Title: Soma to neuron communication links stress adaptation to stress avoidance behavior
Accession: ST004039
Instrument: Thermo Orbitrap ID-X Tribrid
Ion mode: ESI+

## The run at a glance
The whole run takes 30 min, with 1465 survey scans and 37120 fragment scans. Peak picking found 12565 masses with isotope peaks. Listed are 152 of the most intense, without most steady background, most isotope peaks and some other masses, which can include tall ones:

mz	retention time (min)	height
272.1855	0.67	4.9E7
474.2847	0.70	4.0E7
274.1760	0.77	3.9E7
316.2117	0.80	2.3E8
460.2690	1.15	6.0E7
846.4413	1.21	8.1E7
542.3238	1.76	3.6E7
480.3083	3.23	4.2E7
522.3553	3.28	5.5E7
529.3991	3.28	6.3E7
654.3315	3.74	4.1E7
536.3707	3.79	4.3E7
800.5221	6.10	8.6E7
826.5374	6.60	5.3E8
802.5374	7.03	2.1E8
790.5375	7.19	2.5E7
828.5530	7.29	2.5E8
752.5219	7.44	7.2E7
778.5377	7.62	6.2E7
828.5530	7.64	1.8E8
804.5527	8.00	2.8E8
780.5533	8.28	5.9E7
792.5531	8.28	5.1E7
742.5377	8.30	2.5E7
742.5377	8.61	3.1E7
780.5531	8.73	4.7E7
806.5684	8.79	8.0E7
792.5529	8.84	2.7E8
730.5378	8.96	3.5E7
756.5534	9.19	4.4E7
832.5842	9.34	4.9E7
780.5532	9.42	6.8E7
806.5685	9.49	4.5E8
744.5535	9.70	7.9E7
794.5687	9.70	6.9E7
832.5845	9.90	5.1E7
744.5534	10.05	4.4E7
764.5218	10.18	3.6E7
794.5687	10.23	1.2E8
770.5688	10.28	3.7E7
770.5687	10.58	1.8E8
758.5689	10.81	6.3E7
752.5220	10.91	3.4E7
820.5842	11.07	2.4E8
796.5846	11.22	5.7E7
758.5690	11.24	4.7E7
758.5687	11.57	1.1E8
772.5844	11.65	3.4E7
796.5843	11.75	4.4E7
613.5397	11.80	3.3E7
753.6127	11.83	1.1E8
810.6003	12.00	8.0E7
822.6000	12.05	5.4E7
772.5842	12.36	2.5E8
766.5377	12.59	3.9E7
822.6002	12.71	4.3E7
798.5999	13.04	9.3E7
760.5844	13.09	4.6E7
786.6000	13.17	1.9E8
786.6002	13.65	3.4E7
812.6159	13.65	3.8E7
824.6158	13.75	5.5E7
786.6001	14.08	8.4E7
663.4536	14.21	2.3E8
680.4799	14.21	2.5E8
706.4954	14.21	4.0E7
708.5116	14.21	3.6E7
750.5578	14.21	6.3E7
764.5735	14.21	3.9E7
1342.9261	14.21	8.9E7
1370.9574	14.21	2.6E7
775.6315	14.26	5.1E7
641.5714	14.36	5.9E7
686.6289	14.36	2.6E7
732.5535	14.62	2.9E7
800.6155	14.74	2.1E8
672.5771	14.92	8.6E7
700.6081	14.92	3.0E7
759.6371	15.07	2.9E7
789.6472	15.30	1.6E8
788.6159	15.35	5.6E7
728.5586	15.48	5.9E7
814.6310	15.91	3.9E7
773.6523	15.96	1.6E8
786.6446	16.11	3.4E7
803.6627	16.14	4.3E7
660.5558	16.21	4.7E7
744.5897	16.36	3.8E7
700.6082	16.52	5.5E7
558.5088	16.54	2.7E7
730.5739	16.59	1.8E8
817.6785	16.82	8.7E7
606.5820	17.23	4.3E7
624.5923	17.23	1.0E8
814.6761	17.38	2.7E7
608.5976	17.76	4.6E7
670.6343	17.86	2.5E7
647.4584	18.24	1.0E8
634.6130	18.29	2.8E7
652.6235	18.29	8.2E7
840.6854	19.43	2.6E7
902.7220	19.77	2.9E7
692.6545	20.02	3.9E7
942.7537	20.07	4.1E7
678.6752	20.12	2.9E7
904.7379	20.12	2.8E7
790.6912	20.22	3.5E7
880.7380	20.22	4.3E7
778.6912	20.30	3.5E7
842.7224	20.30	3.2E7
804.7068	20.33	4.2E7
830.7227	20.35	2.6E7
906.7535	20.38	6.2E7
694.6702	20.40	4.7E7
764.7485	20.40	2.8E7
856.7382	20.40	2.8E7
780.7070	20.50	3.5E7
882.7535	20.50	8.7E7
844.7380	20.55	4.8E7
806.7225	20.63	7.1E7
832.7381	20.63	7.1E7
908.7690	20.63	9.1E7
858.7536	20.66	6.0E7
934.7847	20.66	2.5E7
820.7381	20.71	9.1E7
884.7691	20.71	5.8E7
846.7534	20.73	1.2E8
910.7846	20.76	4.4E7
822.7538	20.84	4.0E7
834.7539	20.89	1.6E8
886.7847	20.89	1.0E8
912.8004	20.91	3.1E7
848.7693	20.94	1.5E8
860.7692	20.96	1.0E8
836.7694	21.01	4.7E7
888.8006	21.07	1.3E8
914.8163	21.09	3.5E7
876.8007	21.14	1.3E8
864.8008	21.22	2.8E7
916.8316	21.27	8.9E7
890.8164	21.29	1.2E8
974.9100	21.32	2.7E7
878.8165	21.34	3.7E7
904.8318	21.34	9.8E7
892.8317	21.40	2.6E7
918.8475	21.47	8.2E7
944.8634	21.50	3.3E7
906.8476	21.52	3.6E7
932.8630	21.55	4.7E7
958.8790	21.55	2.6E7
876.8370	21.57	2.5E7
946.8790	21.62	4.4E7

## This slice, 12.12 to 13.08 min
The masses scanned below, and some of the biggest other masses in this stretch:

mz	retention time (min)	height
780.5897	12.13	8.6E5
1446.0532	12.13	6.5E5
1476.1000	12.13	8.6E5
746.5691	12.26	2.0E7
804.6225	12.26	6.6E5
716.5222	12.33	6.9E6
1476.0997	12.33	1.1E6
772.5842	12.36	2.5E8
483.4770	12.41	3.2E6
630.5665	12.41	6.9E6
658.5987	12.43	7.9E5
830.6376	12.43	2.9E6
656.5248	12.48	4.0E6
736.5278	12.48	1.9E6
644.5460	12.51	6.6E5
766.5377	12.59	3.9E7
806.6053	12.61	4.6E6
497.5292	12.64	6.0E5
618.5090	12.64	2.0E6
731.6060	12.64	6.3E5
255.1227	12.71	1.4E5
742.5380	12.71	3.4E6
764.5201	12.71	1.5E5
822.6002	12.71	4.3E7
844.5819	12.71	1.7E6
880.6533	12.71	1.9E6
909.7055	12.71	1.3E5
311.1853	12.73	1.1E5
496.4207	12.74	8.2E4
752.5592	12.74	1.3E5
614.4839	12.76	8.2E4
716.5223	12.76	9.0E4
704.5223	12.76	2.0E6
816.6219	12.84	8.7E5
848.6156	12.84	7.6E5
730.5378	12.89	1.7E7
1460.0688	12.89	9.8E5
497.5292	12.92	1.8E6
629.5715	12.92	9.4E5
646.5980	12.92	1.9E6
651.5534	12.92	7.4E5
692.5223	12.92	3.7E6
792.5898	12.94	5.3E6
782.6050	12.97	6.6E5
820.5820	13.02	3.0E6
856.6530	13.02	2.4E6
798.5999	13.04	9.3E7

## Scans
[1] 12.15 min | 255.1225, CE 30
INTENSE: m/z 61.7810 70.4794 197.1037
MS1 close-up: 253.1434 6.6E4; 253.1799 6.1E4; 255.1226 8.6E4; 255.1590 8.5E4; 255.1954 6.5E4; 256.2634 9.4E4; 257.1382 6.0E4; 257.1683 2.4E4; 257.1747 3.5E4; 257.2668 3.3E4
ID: Best ion formula, uncertain: C13H19O5+. This scan alone may not settle the call. Some main peaks are unassigned, so the spectrum may be mixed. The spectrum may be mixed.

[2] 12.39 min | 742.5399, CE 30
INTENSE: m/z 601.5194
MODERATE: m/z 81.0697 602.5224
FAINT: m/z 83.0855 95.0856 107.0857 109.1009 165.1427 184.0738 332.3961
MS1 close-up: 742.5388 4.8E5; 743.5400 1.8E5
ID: Assigned product ions: 601.5194 C39H69O4+, 184.0738 C5H15NO4P+, 109.1009 C8H13+, 95.0856 C7H11+, 83.0855 C6H11+, 81.0697 C6H9+. Composition C41H77NO8P+; not identified further.

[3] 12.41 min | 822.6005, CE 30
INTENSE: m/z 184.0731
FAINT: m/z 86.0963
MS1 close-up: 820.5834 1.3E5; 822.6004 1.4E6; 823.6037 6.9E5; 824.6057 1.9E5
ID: Best ion formula, uncertain: C47H85NO8P+.

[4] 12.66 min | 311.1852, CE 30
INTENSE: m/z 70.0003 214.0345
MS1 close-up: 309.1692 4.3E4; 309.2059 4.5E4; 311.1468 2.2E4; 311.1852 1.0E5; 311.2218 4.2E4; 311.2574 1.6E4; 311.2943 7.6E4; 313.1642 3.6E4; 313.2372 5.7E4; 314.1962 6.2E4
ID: Best ion formula, uncertain: C17H27O5+. This ion alone may not settle the call. Some main peaks are unassigned, so the spectrum may be mixed. The spectrum may be mixed.

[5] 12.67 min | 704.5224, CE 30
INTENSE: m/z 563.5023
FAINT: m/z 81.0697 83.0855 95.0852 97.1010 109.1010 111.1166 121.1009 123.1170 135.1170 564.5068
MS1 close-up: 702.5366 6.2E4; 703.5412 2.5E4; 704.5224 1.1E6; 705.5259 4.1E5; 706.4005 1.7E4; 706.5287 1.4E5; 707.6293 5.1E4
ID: Peaks explained: 563.5023 C36H67O4+, 95.0852 C7H11+, 81.0697 C6H9+. PE 33:1, C38H74NO8P, [M+H]+; phosphatidylethanolamine by its class-specific fragments.

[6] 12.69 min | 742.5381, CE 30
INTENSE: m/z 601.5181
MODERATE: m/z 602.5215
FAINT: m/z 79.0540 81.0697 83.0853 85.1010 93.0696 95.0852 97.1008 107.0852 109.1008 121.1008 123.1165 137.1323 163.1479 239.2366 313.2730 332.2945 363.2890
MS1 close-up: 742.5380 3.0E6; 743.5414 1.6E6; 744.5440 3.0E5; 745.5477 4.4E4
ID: Assigned ions: 601.5181 C39H69O4+, 95.0852 C7H11+, 81.0697 C6H9+. phosphatidylethanolamine; PE 36:3; C41H76NO8P; [M+H]+. Sum composition; the individual chains are not resolved.

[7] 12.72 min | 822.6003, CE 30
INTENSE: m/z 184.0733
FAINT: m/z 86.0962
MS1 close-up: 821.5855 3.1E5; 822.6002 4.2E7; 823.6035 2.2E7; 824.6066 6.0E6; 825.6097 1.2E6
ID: Best ion formula, uncertain: C47H85NO8P+.

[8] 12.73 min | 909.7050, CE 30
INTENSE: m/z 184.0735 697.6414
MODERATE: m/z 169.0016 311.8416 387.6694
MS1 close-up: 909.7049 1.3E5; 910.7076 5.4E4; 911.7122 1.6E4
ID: Likely the lipid PC 44:5 (C52H94NO8P, [M+NH4]+).

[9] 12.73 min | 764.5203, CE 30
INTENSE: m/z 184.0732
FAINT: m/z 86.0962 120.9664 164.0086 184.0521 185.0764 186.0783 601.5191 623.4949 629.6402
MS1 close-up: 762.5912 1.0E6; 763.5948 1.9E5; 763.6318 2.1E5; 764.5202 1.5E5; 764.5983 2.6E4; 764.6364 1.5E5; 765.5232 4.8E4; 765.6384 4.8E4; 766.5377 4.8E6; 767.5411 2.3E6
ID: Comes out with scan 6, and the two masses fit one molecule, C41H76NO8P, as [M+H]+ there and [M+Na]+ here. The ion is then C41H76NNaO8P+.

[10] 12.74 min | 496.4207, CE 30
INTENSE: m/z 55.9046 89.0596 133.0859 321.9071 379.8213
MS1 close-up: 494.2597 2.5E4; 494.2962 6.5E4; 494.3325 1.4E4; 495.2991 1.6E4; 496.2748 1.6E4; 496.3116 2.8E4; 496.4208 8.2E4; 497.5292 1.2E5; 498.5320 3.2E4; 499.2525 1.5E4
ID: Best ion formula, uncertain: C26H58NO7+.
Ranked candidates for C26H54O7 [M+NH4]+: 3,6,9,12,15,18-Hexaoxadotriacontan-1-ol, CCCCCCCCCCCCCCOCCOCCOCCOCCOCCOCCO: 0.28; none of these: 0.72

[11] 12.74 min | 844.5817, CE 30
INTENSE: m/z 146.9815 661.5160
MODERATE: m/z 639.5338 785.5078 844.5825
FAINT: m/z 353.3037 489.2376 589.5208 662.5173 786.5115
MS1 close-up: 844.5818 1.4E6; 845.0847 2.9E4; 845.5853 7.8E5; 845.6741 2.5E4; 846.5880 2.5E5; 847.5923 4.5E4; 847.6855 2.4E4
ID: Peaks explained: 785.5078 C44H75NaO8P+, 639.5338 C42H71O4+, 353.3037 C22H41O3+, 146.9815 C2H5NaO4P+. C47H84NNaO8P+; most likely C47H84NO8P as [M+Na]+. No structure assigned.

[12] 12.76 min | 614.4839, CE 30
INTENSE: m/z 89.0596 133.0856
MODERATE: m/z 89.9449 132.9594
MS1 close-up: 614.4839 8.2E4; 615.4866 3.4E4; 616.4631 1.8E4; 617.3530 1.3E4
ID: Fragment formulas: 133.0856 C6H13O3+, 89.0596 C4H9O2+. Tentatively CCCCCCCCCCCCCOCCOCCOCCOCCOCCOCCOCCOCCOCCO or a related isomer (C31H64O10, [M+NH4]+).
Ranked candidates for C31H64O10 [M+NH4]+: CCCCCCCCCCCCCOCCOCCOCCOCCOCCOCCOCCOCCOCCO: 0.34; none of these: 0.66

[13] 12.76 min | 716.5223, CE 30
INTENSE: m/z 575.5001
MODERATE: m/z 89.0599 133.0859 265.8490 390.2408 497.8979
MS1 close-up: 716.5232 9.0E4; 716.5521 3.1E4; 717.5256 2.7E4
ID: Level 3: PE 34:2 | C39H74NO8P | [M+H]+.

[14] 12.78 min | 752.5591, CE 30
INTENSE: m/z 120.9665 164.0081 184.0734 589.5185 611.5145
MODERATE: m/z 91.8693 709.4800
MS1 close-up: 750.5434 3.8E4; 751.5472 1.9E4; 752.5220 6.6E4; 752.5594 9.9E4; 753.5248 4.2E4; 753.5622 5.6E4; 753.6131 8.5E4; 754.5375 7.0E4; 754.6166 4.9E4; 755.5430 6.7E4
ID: Assigned ions: 611.5145 C37H72O4P+, 589.5185 C38H69O4+, 184.0734 C5H15NO4P+. The ion is best explained as C43H79NO7P+.

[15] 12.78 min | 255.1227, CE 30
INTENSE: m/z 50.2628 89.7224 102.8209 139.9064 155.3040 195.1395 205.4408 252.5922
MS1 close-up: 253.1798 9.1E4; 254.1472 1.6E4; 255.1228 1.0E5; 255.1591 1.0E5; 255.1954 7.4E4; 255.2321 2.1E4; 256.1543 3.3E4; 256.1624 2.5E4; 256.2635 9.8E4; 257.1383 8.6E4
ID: Best ion formula, uncertain: C13H19O5+. This ion alone may not settle the call. Some main peaks are unassigned, so the spectrum may be mixed. The spectrum may be mixed.

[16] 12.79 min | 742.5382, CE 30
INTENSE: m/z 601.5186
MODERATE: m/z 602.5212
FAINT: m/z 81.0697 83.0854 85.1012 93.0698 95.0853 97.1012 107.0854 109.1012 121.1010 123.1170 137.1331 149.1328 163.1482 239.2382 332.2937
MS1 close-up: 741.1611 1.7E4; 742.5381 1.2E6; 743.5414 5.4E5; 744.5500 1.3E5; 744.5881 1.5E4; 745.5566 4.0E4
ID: Assigned product ions: 601.5186 C39H69O4+, 163.1482 C12H19+, 121.1010 C9H13+, 109.1012 C8H13+, 95.0853 C7H11+, 93.0698 C7H9+. [M+H]+ of PE 36:3, C41H76NO8P (rule-based lipid annotation). Only the total of carbons and double bonds is known.

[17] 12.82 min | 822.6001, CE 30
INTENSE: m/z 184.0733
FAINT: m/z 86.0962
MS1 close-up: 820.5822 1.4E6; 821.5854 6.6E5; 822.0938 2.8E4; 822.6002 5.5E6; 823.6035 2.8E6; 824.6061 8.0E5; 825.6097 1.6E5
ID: Comes out with scan 11, and the two masses fit one molecule, C47H84NO8P, as [M+Na]+ there and [M+H]+ here. So this ion is probably C47H85NO8P+.

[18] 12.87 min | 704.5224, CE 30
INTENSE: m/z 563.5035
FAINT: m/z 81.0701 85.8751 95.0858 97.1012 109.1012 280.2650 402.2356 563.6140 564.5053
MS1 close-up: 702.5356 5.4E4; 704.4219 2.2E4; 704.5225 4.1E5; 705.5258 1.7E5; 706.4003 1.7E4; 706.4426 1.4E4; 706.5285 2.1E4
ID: Fragments: 563.5035 C36H67O4+, 81.0701 C6H9+. Lipid: PE 33:1 (C38H74NO8P, [M+H]+). Sum composition; the individual chains are not resolved.

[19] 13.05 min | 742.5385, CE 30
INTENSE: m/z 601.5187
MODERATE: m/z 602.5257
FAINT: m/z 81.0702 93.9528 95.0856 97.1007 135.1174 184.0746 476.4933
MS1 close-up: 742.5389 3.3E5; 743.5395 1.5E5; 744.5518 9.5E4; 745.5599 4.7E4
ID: Assigned product ions: 602.5257 C35H73NO4P+, 601.5187 C39H69O4+, 184.0746 C12H10NO+, 135.1174 C10H15+, 97.1007 C7H13+, 95.0856 C7H11+. Composition C41H77NO8P+; not identified further.

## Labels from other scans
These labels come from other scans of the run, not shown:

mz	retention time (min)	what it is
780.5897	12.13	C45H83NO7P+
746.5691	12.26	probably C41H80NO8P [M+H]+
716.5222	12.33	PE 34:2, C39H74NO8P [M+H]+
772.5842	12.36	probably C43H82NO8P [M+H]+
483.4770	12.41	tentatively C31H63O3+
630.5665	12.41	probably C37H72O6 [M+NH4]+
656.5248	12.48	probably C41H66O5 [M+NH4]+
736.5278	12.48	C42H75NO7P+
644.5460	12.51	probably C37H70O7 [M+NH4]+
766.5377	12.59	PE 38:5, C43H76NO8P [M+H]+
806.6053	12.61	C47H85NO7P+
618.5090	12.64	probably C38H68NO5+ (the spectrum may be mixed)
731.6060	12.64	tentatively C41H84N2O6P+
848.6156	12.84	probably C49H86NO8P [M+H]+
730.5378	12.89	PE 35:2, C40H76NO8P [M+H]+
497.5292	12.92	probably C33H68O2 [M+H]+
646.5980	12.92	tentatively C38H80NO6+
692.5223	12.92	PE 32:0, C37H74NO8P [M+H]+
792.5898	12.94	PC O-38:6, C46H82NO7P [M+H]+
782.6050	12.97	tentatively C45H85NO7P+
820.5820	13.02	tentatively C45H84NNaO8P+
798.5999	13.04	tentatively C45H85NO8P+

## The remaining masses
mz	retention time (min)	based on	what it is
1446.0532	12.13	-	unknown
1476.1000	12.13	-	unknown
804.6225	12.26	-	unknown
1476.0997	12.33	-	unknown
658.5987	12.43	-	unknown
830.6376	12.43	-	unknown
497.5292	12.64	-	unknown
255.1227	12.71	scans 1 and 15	tentatively C13H19O5+ (the spectrum may be mixed)
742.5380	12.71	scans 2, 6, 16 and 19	PE 36:3, C41H76NO8P [M+H]+
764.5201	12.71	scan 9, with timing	probably [M+Na]+ of the molecule that gives 742.5380 (PE 36:3)
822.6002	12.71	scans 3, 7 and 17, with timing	probably [M+H]+ of the molecule that gives 844.5819 (C47H84NO8P)
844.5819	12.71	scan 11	probably C47H84NO8P [M+Na]+
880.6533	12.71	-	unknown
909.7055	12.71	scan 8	likely PC 44:5, C52H94NO8P [M+NH4]+
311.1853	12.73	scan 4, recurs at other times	tentatively C17H27O5+ (the spectrum may be mixed) (perhaps background, or a peak's tail)
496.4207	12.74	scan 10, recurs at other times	tentatively C26H58NO7+ (perhaps background, or a peak's tail)
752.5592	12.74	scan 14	C43H79NO7P+
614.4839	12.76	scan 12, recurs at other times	tentatively CCCCCCCCCCCCCOCCOCCOCCOCCOCCOCCOCCOCCOCCO or an isomer, C31H64O10 [M+NH4]+, usually a lab contaminant (perhaps background, or a peak's tail)
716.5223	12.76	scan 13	PE 34:2, C39H74NO8P [M+H]+
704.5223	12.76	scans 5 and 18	PE 33:1, C38H74NO8P [M+H]+
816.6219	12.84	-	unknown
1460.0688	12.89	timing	probably [2M+H]+ of the molecule that gives 730.5378 (PE 35:2)
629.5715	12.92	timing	probably [M+H]+ of the molecule that gives 646.5980 (tentatively C38H76O6)
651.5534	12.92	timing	probably [M+Na]+ of the molecule that gives 646.5980 (tentatively C38H76O6)
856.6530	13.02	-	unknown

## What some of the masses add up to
- At 12.71 min, 2 masses probably come from one molecule, PE 36:3 (C41H76NO8P): 742.5380 [M+H]+ and 764.5201 [M+Na]+.
- At 12.71 min, 2 masses probably come from one molecule, C47H84NO8P: 844.5819 [M+Na]+ and 822.6002 [M+H]+.
- At 12.89 min, 2 masses probably come from one molecule, PE 35:2 (C40H76NO8P): 730.5378 [M+H]+ and 1460.0688 [2M+H]+.
- At 12.92 min, 3 masses probably come from one molecule, C38H76O6: 646.5980 [M+NH4]+, 629.5715 [M+H]+ and 651.5534 [M+Na]+.